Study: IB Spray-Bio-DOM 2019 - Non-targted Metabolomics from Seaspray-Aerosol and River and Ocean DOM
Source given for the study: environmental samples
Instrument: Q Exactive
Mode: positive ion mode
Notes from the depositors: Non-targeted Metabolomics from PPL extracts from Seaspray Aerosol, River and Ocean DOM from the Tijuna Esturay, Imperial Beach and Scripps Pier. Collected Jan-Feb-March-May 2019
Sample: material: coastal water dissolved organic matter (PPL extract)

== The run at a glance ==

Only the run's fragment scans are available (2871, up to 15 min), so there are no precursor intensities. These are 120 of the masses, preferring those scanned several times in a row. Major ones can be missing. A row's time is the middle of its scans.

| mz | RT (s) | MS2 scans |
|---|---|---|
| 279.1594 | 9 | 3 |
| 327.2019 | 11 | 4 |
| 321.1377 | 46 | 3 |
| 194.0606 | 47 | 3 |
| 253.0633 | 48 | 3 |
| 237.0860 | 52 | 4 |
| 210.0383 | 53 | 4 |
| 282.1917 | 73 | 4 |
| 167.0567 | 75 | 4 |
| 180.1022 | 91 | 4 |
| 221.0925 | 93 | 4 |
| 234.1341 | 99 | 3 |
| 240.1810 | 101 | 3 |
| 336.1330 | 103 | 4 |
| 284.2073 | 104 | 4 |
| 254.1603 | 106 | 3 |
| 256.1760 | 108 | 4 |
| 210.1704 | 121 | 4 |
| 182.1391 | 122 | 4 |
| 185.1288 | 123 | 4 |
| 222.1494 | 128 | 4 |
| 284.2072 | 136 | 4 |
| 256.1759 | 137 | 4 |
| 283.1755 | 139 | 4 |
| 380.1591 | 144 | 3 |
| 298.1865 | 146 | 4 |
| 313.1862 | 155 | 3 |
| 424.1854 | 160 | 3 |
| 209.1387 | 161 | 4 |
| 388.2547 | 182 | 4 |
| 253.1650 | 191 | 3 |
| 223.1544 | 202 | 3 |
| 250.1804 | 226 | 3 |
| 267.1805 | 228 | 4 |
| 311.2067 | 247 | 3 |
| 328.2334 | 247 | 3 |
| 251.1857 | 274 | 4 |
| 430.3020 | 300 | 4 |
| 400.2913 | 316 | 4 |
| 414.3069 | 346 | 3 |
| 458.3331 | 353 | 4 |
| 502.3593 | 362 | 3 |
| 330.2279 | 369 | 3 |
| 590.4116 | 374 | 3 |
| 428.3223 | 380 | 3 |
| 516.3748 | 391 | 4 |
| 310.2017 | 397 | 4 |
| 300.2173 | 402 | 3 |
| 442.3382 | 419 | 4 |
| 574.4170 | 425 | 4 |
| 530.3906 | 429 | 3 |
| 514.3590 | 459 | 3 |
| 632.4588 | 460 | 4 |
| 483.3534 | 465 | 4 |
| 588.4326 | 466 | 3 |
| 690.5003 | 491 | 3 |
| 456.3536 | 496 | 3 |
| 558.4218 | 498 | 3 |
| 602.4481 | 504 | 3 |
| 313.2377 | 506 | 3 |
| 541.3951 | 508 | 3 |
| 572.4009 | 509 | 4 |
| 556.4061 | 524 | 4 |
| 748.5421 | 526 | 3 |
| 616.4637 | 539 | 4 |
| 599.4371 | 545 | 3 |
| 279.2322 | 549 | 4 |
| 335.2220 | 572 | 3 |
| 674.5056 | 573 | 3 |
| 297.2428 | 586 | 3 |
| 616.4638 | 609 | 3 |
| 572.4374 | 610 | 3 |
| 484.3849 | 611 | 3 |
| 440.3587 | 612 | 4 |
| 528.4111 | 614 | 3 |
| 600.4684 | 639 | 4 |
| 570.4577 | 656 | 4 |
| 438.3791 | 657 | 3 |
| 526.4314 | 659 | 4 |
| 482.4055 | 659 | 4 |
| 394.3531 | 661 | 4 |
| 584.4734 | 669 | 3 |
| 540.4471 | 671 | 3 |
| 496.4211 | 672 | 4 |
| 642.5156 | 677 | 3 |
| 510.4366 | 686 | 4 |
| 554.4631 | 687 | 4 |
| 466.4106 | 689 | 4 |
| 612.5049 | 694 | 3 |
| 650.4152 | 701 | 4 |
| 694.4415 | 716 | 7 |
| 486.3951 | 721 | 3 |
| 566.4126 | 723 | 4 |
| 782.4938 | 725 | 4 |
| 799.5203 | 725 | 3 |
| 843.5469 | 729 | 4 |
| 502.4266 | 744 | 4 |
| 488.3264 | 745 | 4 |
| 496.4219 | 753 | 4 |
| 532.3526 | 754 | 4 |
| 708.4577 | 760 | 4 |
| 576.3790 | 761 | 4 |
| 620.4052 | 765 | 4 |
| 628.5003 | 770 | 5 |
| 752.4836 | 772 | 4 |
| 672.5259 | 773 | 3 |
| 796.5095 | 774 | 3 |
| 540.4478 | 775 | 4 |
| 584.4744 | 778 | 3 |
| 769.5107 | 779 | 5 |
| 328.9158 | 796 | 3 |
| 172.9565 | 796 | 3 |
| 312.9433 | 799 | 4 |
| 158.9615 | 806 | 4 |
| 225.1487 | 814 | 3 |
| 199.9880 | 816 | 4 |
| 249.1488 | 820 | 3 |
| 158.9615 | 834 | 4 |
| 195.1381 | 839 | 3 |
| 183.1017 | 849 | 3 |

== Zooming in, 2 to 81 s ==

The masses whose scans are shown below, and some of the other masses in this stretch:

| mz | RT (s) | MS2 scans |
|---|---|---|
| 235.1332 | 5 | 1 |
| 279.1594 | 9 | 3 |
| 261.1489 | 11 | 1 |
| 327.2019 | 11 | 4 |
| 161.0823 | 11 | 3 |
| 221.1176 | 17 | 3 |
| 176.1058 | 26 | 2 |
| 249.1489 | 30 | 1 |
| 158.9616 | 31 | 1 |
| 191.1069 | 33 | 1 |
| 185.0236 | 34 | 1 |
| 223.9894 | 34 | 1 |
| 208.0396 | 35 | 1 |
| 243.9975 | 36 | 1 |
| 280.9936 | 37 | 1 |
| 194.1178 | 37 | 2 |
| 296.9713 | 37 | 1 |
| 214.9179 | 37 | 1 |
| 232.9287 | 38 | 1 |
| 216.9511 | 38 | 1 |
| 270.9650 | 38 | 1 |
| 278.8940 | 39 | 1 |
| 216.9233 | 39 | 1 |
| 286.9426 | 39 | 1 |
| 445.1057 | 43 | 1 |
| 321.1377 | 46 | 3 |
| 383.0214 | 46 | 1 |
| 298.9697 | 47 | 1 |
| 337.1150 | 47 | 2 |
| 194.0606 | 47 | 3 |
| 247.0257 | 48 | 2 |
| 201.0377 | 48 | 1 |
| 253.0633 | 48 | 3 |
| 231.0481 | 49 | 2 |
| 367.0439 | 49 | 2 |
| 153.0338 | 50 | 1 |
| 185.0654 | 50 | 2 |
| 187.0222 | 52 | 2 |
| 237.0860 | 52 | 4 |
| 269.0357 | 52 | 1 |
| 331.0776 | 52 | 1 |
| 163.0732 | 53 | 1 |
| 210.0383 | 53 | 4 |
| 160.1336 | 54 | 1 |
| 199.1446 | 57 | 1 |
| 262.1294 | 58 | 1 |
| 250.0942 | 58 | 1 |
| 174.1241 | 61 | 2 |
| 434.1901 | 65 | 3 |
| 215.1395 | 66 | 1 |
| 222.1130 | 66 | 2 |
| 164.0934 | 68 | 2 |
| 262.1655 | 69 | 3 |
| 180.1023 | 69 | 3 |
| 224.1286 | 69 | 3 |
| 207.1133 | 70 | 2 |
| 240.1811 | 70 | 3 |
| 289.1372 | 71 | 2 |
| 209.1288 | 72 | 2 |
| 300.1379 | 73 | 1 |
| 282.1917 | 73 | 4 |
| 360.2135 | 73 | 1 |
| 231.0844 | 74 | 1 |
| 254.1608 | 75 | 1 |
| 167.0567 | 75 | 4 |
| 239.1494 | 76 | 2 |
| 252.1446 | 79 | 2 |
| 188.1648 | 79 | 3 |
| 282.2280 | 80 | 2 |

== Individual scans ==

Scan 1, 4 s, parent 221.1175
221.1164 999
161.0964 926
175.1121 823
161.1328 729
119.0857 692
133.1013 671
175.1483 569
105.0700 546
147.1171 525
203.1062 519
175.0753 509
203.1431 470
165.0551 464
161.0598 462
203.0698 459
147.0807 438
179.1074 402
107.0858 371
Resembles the [M+H]+ spectrum of Terrecyclic Acid (C=C1C(=O)CC2C3CCC(C(=O)O)C12CC3(C)C, m/z 249.1485); the precursor differs by -C2H4. (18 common, 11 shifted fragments) Formula C13H16O3, [M+H]+. The formula is firmer than the structure.
Annotated peaks: 105.0700: C8H9+ (loss of C5H8O3); 107.0858: C8H11+ (loss of C5H6O3); 119.0857: C9H11+ (loss of C4H6O3); 147.0807: C10H11O+ (loss of C3H6O2); 147.1171: C11H15+ (loss of C2H2O3); 161.0964: C11H13O+ (loss of C2H4O2); 165.0551: C9H9O3+ (loss of C4H8); 175.0753: C11H11O2+ (loss of C2H6O); 175.1121: C12H15O+ (loss of CH2O2); 179.1074: C11H15O2+ (loss of C2H2O); 203.1062: C13H15O2+ (loss of H2O); 221.1164: precursor

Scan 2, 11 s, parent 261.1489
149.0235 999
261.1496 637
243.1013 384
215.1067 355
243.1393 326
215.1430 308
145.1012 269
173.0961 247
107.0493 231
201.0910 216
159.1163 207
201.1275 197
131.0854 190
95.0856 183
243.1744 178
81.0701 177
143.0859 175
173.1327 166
Composition C16H21O3+; not identified further. (p = 1.00).
Annotated peaks: 81.0701: C6H9+ (loss of C10H12O3); 95.0856: C7H11+ (loss of C9H10O3); 107.0493: C7H7O+ (loss of C9H14O2); 131.0854: C10H11+ (loss of C6H10O3); 143.0859: C11H11+ (loss of C5H10O3); 145.1012: C11H13+ (loss of C5H8O3); 149.0235: C8H5O3+ (loss of C8H16); 159.1163: C12H15+ (loss of C4H6O3); 173.0961: C12H13O+ (loss of C4H8O2); 173.1327: C13H17+ (loss of C3H4O3); 201.0910: C13H13O2+ (loss of C3H8O); 201.1275: C14H17O+ (loss of C2H4O2); 215.1067: C14H15O2+ (loss of C2H6O); 215.1430: C15H19O+ (loss of CH2O2); 261.1496: precursor

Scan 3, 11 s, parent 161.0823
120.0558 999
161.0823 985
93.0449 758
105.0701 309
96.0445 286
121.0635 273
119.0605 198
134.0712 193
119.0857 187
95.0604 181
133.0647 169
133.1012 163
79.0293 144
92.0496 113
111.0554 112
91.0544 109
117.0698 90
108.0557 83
Composition C8H9N4+; not identified further. (p = 0.97).
Annotated peaks: 79.0293: C4H3N2+ (loss of C4H6N2); 92.0496: C6H6N+ (loss of C2H3N3); 93.0449: C5H5N2+ (loss of C3H4N2); 95.0604: C5H7N2+ (loss of C3H2N2); 108.0557: C5H6N3+ (loss of C3H3N); 119.0605: C7H7N2+ (loss of CH2N2); 120.0558: C6H6N3+ (loss of C2H3N); 121.0635: C6H7N3+•; 134.0712: C7H8N3+ (loss of HCN); 161.0823: precursor

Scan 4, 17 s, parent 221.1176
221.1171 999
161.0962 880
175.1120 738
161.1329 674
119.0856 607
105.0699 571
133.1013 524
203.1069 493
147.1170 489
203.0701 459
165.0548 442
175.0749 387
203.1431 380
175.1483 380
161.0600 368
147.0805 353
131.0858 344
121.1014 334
C13H17O3+; most likely C13H16O3 as [M+H]+. No structure assigned. (p = 0.79).
Annotated peaks: 105.0699: C8H9+ (loss of C5H8O3); 119.0856: C9H11+ (loss of C4H6O3); 121.1014: C9H13+ (loss of C4H4O3); 131.0858: C10H11+ (loss of C3H6O3); 147.0805: C10H11O+ (loss of C3H6O2); 147.1170: C11H15+ (loss of C2H2O3); 161.0600: C10H9O2+ (loss of C3H8O); 161.0962: C11H13O+ (loss of C2H4O2); 165.0548: C9H9O3+ (loss of C4H8); 175.0749: C11H11O2+ (loss of C2H6O); 175.1120: C12H15O+ (loss of CH2O2); 203.1069: C13H15O2+ (loss of H2O); 221.1171: precursor

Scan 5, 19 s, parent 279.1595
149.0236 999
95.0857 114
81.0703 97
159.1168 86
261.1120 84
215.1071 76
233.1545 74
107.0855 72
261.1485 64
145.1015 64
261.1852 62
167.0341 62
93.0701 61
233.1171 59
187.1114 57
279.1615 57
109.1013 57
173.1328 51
C16H23O4+; most likely C16H22O4 as [M+H]+. No structure assigned. (p = 1.00). Class: Benzene and substituted derivatives.
Annotated peaks: 81.0703: C6H9+ (loss of C10H14O4); 93.0701: C7H9+ (loss of C9H14O4); 95.0857: C7H11+ (loss of C9H12O4); 107.0855: C8H11+ (loss of C8H12O4); 109.1013: C8H13+ (loss of C8H10O4); 145.1015: C11H13+ (loss of C5H10O4); 149.0236: C8H5O3+ (loss of C8H18O); 159.1168: C12H15+ (loss of C4H8O4); 167.0341: C8H7O4+ (loss of C8H16); 173.1328: C13H17+ (loss of C3H6O4); 187.1114: C13H15O+ (loss of C3H8O3); 215.1071: C14H15O2+; 233.1171: C14H17O3+ (loss of C2H6O); 233.1545: C15H21O2+ (loss of CH2O2); 261.1485: C16H21O3+ (loss of H2O); 279.1615: precursor
Ranked candidates for C16H22O4 [M+H]+: Dibutyl phthalate, CCCCOC(=O)c1ccccc1C(=O)OCCCC, p=16%; not listed, p=84%

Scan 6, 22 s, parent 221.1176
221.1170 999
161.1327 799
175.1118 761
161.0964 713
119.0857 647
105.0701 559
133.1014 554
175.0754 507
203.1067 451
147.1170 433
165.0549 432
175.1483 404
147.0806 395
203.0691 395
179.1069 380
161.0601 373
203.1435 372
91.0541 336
Composition C13H17O3+; not identified further. (p = 1.00).
Annotated peaks: 91.0541: C7H7+ (loss of C6H10O3); 105.0701: C8H9+ (loss of C5H8O3); 119.0857: C9H11+ (loss of C4H6O3); 147.0806: C10H11O+ (loss of C3H6O2); 147.1170: C11H15+ (loss of C2H2O3); 161.0601: C10H9O2+ (loss of C3H8O); 161.0964: C11H13O+ (loss of C2H4O2); 165.0549: C9H9O3+ (loss of C4H8); 175.0754: C11H11O2+ (loss of C2H6O); 175.1118: C12H15O+ (loss of CH2O2); 179.1069: C11H15O2+ (loss of C2H2O); 203.1067: C13H15O2+ (loss of H2O); 221.1170: precursor

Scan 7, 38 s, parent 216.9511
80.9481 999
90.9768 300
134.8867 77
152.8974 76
Reads as inorganic or metal-containing ion. (p = 0.80)

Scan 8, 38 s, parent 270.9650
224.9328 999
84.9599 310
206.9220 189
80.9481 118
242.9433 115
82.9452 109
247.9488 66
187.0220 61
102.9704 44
Reads as inorganic or metal-containing ion. (p = 0.80)

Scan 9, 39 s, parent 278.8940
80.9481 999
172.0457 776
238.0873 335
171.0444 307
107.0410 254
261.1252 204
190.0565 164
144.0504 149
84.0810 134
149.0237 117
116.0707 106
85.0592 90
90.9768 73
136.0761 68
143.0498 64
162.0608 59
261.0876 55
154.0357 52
Reads as inorganic or metal-containing ion. A better scan would help confirm this. (p = 0.78)

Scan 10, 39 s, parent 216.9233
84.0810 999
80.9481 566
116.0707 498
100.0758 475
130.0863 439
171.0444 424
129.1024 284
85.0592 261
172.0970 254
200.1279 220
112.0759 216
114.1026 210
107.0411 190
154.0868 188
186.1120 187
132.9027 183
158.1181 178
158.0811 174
Probably not a sample metabolite as such: salt cluster ion, C2O2ClF3Na3+. A better scan would help confirm this. (p = 0.95)

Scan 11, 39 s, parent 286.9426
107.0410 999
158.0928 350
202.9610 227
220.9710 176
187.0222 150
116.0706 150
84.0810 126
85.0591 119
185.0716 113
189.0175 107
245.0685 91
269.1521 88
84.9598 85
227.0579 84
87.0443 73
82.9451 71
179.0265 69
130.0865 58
Reads as inorganic or metal-containing ion. A better scan would help confirm this. (p = 0.78)

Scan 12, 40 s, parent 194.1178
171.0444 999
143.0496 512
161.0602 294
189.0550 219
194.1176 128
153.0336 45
Composition C11H16NO2+; not identified further. A better scan would help confirm this. Some main peaks are unassigned, so the spectrum may be mixed.

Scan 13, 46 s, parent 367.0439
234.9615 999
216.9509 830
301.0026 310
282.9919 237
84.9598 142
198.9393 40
Reads as inorganic or metal-containing ion. (p = 0.80)

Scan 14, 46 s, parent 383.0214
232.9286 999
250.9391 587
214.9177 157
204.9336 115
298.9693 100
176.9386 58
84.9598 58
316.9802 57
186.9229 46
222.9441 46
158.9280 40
Reads as inorganic or metal-containing ion. (p = 0.80)

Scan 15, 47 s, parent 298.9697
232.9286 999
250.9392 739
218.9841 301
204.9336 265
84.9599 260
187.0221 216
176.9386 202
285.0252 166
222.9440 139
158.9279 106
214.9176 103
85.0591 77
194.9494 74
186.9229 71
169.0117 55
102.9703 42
Reads as inorganic or metal-containing ion. (p = 0.80)

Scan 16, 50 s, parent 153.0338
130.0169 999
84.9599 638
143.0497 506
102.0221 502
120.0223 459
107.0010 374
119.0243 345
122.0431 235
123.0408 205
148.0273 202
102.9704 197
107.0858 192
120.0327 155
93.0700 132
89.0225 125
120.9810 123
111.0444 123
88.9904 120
No confident formula. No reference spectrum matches.

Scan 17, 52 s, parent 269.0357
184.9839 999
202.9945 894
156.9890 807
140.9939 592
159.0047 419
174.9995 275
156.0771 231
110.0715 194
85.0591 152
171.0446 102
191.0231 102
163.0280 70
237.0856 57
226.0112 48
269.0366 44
Small ions: 110.0715 C5H8N3+. Commonly read as 110.0715 (histidine immonium), though other structures fit. No confident formula. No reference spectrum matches.

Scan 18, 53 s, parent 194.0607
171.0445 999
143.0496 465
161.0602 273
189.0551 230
Probably not a sample metabolite as such: calcium adduct ion, CaC7H12N3O+. (p = 0.75)

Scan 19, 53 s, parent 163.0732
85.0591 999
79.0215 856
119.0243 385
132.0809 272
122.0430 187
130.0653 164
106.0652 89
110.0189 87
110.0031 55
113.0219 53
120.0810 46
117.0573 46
Small ions: 106.0652 C7H8N+. No confident formula. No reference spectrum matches.

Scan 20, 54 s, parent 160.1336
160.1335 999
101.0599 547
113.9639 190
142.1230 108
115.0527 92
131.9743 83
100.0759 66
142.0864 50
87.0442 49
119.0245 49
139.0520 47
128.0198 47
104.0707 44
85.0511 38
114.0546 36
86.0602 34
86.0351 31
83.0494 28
Composition C8H18NO2+; not identified further. (p = 0.99).
Annotated peaks: 83.0494: C5H7O+; 86.0602: C4H8NO+ (loss of C4H10O); 87.0442: C4H7O2+ (loss of C4H11N); 100.0759: C5H10NO+ (loss of C3H8O); 101.0599: C5H9O2+ (loss of C3H9N); 104.0707: C4H10NO2+ (loss of C4H8); 142.1230: C8H16NO+ (loss of H2O); 160.1335: precursor

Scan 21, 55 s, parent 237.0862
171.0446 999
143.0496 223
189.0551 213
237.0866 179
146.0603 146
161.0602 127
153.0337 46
Probably not a sample metabolite as such: calcium adduct ion, CaC11H19NS+. (p = 0.50)

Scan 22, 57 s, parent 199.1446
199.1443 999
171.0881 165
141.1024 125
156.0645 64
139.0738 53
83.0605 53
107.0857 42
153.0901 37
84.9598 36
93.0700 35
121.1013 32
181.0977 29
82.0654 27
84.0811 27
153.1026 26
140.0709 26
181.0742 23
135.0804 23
Precursor loses C2H6O to 153.1026, C3H9N to 140.0709. Small ions: 153.1026 C8H13N2O+, 141.1024 C7H13N2O+, 140.0709 C7H10NO2+, 121.1013 C9H13+, 107.0857 C8H11+, 93.0700 C7H9+, 84.0811 C5H10N+, 83.0605 C4H7N2+, 82.0654 C5H8N+. Commonly read as 84.0811 (lysine or pipecolate immonium), though other structures fit. No confident formula. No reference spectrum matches.

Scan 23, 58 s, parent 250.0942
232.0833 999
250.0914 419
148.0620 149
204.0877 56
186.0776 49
C10H12N5O3+; most likely C10H11N5O3 as [M+H]+. No structure assigned. (p = 0.97).
Annotated peaks: 148.0620: C6H6N5+ (loss of C4H6O3); 186.0776: C9H8N5+ (loss of CH2O2 + H2O); 204.0877: C9H10N5O+ (loss of CH2O2); 232.0833: C10H10N5O2+ (loss of H2O); 250.0914: precursor
Ranked candidates for C10H11N5O3 [M+H]+: O=C(O)C(=CCNc1ncnc2nc[nH]c12)CO (in silico), p=8%; 8,5'-Cyclo-2'-deoxyadenosine, Nc1ncnc2c1nc1n2C2CC(O)C(O2)C1O, p=6%; not listed, p=86%

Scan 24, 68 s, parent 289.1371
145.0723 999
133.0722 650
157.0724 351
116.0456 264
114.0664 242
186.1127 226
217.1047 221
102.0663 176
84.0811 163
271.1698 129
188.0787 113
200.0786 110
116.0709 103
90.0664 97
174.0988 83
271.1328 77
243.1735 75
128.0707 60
Composition C8H17N8O4+; not identified further. (p = 0.98).
Annotated peaks: 102.0663: C3H8N3O+ (loss of C5H9N5O3); 114.0664: C4H8N3O+ (loss of C4H9N5O3); 116.0456: C3H6N3O2+ (loss of C5H11N5O2); 145.0723: C4H9N4O2+ (loss of C4H8N4O2); 157.0724: C5H9N4O2+ (loss of C3H8N4O2); 174.0988: C5H12N5O2+ (loss of C3H5N3O2); 188.0787: C5H10N5O3+ (loss of C3H7N3O); 200.0786: C6H10N5O3+ (loss of C2H7N3O); 217.1047: C6H13N6O3+ (loss of C2H4N2O)

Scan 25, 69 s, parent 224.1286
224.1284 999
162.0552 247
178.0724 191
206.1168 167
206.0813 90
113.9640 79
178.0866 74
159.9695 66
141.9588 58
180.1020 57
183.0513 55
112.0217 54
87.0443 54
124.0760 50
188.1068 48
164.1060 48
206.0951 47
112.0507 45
Composition C12H18NO3+; not identified further. (p = 1.00).
Annotated peaks: 87.0443: C4H7O2+ (loss of C8H11NO); 124.0760: C7H10NO+ (loss of C5H8O2); 162.0552: C9H8NO2+; 178.0866: C10H12NO2+ (loss of C2H6O); 180.1020: C10H14NO2+ (loss of C2H4O); 188.1068: C12H14NO+ (loss of 2 H2O); 206.1168: C12H16NO2+ (loss of H2O); 224.1284: precursor

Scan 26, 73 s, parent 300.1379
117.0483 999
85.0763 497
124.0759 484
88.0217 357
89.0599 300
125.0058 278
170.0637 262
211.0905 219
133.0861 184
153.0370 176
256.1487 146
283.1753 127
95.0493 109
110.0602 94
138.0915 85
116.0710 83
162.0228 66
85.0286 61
C13H22N3O3S+; most likely C13H21N3O3S as [M+H]+. No structure assigned. (p = 0.85).
Annotated peaks: 85.0286: C4H5O2+; 85.0763: C4H9N2+; 88.0217: C3H6NS+; 95.0493: C6H7O+; 110.0602: C6H8NO+ (loss of C7H14N2O2S); 116.0710: C5H10NO2+ (loss of C8H12N2OS); 117.0483: C4H9N2S+ (loss of C9H13NO3); 124.0759: C7H10NO+ (loss of C6H12N2O2S); 125.0058: C6H5OS+ (loss of C7H17N3O2); 138.0915: C8H12NO+ (loss of C5H10N2O2S); 153.0370: C8H9OS+ (loss of C5H13N3O2); 162.0228: C5H8NO3S+ (loss of C8H14N2); 170.0637: C8H12NOS+ (loss of C5H10N2O2); 211.0905: C10H15N2OS+ (loss of C3H7NO2); 256.1487: C12H22N3OS+ (loss of CO2)

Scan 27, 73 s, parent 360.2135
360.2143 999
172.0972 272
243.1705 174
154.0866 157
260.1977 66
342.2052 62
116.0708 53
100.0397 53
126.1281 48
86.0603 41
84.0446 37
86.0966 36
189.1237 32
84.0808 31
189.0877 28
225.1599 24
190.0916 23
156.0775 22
Composition C16H30N3O6+; not identified further. (p = 0.99). Class: Carboxylic acids and derivatives.
Annotated peaks: 84.0446: C4H6NO+; 84.0808: C5H10N+; 86.0603: C4H8NO+; 86.0966: C5H12N+; 100.0397: C4H6NO2+; 116.0708: C5H10NO2+; 126.1281: C8H16N+; 154.0866: C8H12NO2+; 156.0775: C6H10N3O2+; 172.0972: C8H14NO3+ (loss of C8H16N2O3); 189.0877: C7H13N2O4+ (loss of C9H17NO2); 189.1237: C8H17N2O3+ (loss of C8H13NO3); 225.1599: C12H21N2O2+ (loss of C4H9NO4); 243.1705: C12H23N2O3+ (loss of C4H7NO3); 260.1977: C12H26N3O3+ (loss of C4H4O3); 360.2143: precursor

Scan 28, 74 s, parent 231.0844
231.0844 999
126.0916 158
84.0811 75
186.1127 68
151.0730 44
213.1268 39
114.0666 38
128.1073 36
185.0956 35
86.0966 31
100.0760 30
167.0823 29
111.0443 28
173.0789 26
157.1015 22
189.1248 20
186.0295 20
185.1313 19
Small ions: 157.1015 C12H13+, 126.0916 C7H12NO+, 114.0666 C4H8N3O+, 100.0760 C5H10NO+, 84.0811 C5H10N+. Commonly read as 84.0811 (lysine or pipecolate immonium), though other structures fit. No confident formula. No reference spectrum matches.

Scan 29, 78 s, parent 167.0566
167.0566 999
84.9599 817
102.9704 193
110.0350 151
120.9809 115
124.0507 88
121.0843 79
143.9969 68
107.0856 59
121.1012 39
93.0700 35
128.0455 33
Best ion formula, uncertain: C6H7N4O2+.

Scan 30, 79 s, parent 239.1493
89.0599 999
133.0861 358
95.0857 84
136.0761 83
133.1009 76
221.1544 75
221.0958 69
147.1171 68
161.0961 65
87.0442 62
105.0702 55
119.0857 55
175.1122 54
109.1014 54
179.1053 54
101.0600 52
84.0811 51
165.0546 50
Small ions: 136.0761 C8H10NO+, 89.0599 C4H9O2+, 84.0811 C5H10N+. Commonly read as 89.0599 (polyethylene glycol unit), though other structures fit. Tentative formulas, best first: C10H23O6+ 0.40. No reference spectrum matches.

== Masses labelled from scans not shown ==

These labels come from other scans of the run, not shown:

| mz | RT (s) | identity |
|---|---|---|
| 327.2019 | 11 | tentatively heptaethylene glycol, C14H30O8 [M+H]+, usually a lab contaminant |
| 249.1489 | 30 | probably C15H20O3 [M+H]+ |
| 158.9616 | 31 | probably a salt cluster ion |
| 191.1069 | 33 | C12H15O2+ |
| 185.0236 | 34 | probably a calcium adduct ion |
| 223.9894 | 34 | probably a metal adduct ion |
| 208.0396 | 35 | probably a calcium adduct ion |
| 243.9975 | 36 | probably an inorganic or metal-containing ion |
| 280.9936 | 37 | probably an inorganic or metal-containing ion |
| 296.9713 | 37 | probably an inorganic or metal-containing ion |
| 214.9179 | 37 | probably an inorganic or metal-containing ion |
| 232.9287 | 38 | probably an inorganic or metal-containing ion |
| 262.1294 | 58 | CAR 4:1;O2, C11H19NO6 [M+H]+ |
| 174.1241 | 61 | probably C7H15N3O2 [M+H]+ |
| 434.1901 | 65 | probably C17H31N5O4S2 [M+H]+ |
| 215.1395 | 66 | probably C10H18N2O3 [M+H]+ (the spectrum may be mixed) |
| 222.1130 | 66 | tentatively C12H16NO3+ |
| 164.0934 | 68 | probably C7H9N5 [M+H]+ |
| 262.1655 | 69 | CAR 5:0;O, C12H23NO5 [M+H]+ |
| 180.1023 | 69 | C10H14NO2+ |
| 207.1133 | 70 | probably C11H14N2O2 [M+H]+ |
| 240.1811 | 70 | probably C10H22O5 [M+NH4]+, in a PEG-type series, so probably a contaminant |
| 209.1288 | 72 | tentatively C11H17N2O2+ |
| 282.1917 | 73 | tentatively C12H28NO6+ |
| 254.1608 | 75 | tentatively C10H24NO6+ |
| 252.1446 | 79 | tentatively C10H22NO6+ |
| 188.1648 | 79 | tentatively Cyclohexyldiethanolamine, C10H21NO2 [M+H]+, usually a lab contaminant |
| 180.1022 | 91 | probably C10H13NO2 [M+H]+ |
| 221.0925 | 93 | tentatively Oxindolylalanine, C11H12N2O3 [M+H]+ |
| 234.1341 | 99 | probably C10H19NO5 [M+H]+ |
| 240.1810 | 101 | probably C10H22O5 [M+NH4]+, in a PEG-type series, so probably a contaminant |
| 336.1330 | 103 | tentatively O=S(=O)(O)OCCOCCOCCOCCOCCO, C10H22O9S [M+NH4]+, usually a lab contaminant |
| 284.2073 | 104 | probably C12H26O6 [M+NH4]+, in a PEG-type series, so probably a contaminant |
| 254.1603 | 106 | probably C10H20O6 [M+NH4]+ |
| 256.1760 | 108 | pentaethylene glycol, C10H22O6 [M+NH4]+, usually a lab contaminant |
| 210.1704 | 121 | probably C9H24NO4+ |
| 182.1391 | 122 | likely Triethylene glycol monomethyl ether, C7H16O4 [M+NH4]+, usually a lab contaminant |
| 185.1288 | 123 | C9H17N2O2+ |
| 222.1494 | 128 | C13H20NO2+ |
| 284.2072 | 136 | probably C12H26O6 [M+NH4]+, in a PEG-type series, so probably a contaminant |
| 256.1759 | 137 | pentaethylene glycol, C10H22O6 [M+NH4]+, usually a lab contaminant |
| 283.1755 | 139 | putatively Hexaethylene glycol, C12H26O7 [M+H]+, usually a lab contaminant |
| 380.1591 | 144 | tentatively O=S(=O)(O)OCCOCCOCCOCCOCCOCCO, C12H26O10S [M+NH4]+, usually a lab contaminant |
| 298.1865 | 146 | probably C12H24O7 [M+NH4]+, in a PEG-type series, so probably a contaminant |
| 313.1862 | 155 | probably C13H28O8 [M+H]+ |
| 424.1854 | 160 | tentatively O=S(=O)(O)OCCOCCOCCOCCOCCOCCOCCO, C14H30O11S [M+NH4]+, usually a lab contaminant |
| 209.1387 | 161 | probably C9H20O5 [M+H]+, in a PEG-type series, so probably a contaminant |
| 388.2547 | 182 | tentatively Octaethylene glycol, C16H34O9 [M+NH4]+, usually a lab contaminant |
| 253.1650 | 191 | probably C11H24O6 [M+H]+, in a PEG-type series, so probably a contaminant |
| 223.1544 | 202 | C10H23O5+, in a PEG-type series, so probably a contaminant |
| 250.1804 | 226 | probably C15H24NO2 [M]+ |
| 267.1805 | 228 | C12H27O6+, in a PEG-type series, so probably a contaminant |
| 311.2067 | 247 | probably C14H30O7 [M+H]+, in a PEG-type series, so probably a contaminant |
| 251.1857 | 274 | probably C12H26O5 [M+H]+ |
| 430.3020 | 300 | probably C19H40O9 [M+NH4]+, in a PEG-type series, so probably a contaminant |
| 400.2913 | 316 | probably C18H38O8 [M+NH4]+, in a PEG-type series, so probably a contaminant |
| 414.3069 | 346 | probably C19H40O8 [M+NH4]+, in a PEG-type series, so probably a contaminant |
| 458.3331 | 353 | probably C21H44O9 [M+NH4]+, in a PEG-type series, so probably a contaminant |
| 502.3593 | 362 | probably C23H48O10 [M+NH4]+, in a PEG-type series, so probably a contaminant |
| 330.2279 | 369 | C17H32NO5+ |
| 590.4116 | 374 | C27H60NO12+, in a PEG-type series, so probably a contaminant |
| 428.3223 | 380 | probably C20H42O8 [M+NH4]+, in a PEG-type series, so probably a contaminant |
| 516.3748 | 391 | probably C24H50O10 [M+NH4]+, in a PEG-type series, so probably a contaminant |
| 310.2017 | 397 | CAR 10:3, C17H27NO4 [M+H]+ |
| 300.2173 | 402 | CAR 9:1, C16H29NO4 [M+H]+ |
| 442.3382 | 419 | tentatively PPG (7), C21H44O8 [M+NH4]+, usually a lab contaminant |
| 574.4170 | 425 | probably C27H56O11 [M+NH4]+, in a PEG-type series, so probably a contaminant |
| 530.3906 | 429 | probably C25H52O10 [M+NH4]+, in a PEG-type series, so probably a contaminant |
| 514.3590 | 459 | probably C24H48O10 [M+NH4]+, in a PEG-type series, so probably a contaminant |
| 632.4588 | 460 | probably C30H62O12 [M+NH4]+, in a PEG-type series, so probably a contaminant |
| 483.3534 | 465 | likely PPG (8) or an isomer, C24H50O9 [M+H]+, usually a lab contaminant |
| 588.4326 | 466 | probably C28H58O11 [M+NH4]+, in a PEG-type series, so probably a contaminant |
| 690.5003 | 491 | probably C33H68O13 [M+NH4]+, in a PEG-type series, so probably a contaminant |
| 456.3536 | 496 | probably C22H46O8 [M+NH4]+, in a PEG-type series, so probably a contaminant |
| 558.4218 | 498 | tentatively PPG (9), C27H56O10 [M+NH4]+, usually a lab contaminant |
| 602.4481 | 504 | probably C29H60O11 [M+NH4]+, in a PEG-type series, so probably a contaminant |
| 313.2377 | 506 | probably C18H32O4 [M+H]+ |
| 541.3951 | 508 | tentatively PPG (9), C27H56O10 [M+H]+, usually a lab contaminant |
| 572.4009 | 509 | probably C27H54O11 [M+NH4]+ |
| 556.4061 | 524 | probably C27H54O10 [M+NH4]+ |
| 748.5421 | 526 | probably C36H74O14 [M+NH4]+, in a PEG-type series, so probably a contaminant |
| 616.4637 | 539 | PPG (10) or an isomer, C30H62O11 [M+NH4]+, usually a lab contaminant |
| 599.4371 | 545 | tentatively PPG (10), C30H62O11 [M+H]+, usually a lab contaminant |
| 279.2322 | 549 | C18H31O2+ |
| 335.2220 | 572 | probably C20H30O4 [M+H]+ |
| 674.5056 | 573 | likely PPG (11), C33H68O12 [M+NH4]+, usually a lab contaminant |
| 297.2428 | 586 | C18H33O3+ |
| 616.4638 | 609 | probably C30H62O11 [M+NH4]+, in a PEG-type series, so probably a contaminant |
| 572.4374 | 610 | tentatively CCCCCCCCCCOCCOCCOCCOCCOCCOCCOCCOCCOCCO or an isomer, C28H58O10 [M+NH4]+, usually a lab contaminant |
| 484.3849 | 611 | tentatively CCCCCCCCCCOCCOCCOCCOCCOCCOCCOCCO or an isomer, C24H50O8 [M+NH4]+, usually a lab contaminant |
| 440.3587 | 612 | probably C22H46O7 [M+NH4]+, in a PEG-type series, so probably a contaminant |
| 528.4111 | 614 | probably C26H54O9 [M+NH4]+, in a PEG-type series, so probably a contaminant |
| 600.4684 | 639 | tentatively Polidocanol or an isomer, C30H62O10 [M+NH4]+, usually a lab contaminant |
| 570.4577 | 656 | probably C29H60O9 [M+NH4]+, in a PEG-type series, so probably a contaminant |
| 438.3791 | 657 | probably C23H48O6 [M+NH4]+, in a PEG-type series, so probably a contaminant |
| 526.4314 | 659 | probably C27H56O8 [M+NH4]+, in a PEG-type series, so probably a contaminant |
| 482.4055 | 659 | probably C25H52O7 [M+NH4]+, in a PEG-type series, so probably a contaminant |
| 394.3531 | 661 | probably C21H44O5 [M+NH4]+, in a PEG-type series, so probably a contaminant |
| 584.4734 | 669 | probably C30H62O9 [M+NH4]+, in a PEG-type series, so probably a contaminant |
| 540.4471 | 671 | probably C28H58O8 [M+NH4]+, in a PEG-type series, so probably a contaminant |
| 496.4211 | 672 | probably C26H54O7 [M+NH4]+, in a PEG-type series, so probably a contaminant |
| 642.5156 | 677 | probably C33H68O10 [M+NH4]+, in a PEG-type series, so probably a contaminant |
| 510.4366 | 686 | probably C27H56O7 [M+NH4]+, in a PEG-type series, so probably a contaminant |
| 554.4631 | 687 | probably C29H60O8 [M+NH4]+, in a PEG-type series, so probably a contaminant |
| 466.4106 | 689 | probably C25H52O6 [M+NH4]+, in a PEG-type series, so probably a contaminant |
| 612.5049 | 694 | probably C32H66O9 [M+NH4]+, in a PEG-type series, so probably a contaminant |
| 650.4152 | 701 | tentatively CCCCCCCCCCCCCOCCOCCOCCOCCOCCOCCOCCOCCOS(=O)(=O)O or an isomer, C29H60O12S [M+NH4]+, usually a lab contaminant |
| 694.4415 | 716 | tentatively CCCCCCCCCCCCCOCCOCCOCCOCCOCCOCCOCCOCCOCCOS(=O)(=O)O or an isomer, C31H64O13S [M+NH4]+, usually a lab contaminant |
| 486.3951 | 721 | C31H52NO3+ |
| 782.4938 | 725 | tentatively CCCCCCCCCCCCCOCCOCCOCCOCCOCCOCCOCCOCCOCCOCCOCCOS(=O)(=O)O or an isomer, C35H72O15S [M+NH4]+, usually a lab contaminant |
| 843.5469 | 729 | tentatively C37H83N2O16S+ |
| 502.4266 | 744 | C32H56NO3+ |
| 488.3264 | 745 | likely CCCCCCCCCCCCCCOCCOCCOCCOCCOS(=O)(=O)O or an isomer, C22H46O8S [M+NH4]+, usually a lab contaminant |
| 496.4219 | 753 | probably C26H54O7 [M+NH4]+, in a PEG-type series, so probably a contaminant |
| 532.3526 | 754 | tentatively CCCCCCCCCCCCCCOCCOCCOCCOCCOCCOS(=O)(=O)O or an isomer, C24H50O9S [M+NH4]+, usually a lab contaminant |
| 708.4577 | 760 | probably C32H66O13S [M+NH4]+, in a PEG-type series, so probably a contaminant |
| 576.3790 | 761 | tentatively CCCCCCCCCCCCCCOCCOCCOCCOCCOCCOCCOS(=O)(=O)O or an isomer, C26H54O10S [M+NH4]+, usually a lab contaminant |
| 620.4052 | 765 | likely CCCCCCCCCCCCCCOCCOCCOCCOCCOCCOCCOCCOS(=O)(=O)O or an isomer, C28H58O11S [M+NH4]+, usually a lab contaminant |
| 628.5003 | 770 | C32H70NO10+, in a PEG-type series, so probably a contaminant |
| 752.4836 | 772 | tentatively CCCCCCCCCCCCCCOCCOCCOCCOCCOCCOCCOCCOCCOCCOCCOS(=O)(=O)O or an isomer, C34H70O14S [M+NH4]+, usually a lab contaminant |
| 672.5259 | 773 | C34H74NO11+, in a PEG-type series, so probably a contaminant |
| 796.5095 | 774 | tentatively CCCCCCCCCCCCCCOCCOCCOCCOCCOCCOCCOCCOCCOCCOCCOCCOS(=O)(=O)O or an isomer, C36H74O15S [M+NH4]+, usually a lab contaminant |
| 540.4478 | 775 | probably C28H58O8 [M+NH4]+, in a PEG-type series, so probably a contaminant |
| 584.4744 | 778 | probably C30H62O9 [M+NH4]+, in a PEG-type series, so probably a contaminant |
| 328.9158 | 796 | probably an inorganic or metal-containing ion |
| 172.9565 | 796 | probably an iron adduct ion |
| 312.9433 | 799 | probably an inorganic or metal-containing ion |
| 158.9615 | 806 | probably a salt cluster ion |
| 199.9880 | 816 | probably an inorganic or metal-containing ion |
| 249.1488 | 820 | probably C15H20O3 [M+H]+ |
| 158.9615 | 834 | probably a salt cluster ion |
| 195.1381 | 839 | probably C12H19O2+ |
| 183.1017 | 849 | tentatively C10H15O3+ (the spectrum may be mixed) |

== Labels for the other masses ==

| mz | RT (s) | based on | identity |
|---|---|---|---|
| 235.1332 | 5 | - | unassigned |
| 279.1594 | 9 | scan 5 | probably C16H22O4 [M+H]+ |
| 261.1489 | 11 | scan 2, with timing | probably [M+H-H2O]+ of the molecule that gives 279.1594 (C16H22O4) |
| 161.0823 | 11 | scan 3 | C8H9N4+ |
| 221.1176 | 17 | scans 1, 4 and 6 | probably C13H16O3 [M+H]+ |
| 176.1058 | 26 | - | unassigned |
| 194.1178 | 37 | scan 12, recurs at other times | probably C11H16NO2+ (the spectrum may be mixed) (perhaps background, or a peak's tail) |
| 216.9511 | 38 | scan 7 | probably an inorganic or metal-containing ion |
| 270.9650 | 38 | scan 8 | probably an inorganic or metal-containing ion |
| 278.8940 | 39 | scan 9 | probably an inorganic or metal-containing ion |
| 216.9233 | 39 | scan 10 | probably a salt cluster ion |
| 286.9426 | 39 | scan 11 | probably an inorganic or metal-containing ion |
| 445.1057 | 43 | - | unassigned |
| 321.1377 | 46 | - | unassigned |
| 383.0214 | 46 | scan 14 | probably an inorganic or metal-containing ion |
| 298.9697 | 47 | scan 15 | probably an inorganic or metal-containing ion |
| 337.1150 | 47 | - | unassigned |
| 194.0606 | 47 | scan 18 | probably a calcium adduct ion |
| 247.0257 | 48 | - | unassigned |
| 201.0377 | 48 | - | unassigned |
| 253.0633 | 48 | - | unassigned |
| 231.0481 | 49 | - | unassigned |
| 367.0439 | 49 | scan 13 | probably an inorganic or metal-containing ion |
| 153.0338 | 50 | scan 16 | unassigned |
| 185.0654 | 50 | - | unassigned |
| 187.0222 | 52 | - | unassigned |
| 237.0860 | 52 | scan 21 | probably a calcium adduct ion |
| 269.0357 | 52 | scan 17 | unassigned |
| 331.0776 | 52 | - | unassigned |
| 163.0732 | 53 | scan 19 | unassigned |
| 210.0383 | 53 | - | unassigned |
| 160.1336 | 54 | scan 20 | C8H18NO2+ |
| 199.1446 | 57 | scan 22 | unassigned |
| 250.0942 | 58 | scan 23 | probably C10H11N5O3 [M+H]+ |
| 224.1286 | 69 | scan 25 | C12H18NO3+ |
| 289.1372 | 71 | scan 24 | C8H17N8O4+ |
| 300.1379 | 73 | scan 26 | probably C13H21N3O3S [M+H]+ |
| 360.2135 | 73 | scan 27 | C16H30N3O6+ |
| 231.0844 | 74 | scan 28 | unassigned |
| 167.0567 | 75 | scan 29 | tentatively C6H7N4O2+ |
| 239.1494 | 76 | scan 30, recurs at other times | unassigned (perhaps background, or a peak's tail) |
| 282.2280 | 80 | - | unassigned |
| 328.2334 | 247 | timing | probably [M+NH4]+ of the molecule that gives 311.2067 (C14H30O7), in a PEG-type series, so probably a contaminant |
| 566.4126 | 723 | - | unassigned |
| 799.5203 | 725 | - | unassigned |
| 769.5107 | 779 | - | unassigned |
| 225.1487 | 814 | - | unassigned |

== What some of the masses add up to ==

- At 9 s, 2 masses probably come from one molecule, C16H22O4: 279.1594 [M+H]+ and 261.1489 [M+H-H2O]+.
- At 247 s, 2 masses probably come from one molecule, C14H30O7, in a PEG-type series, so probably a contaminant: 311.2067 [M+H]+ and 328.2334 [M+NH4]+.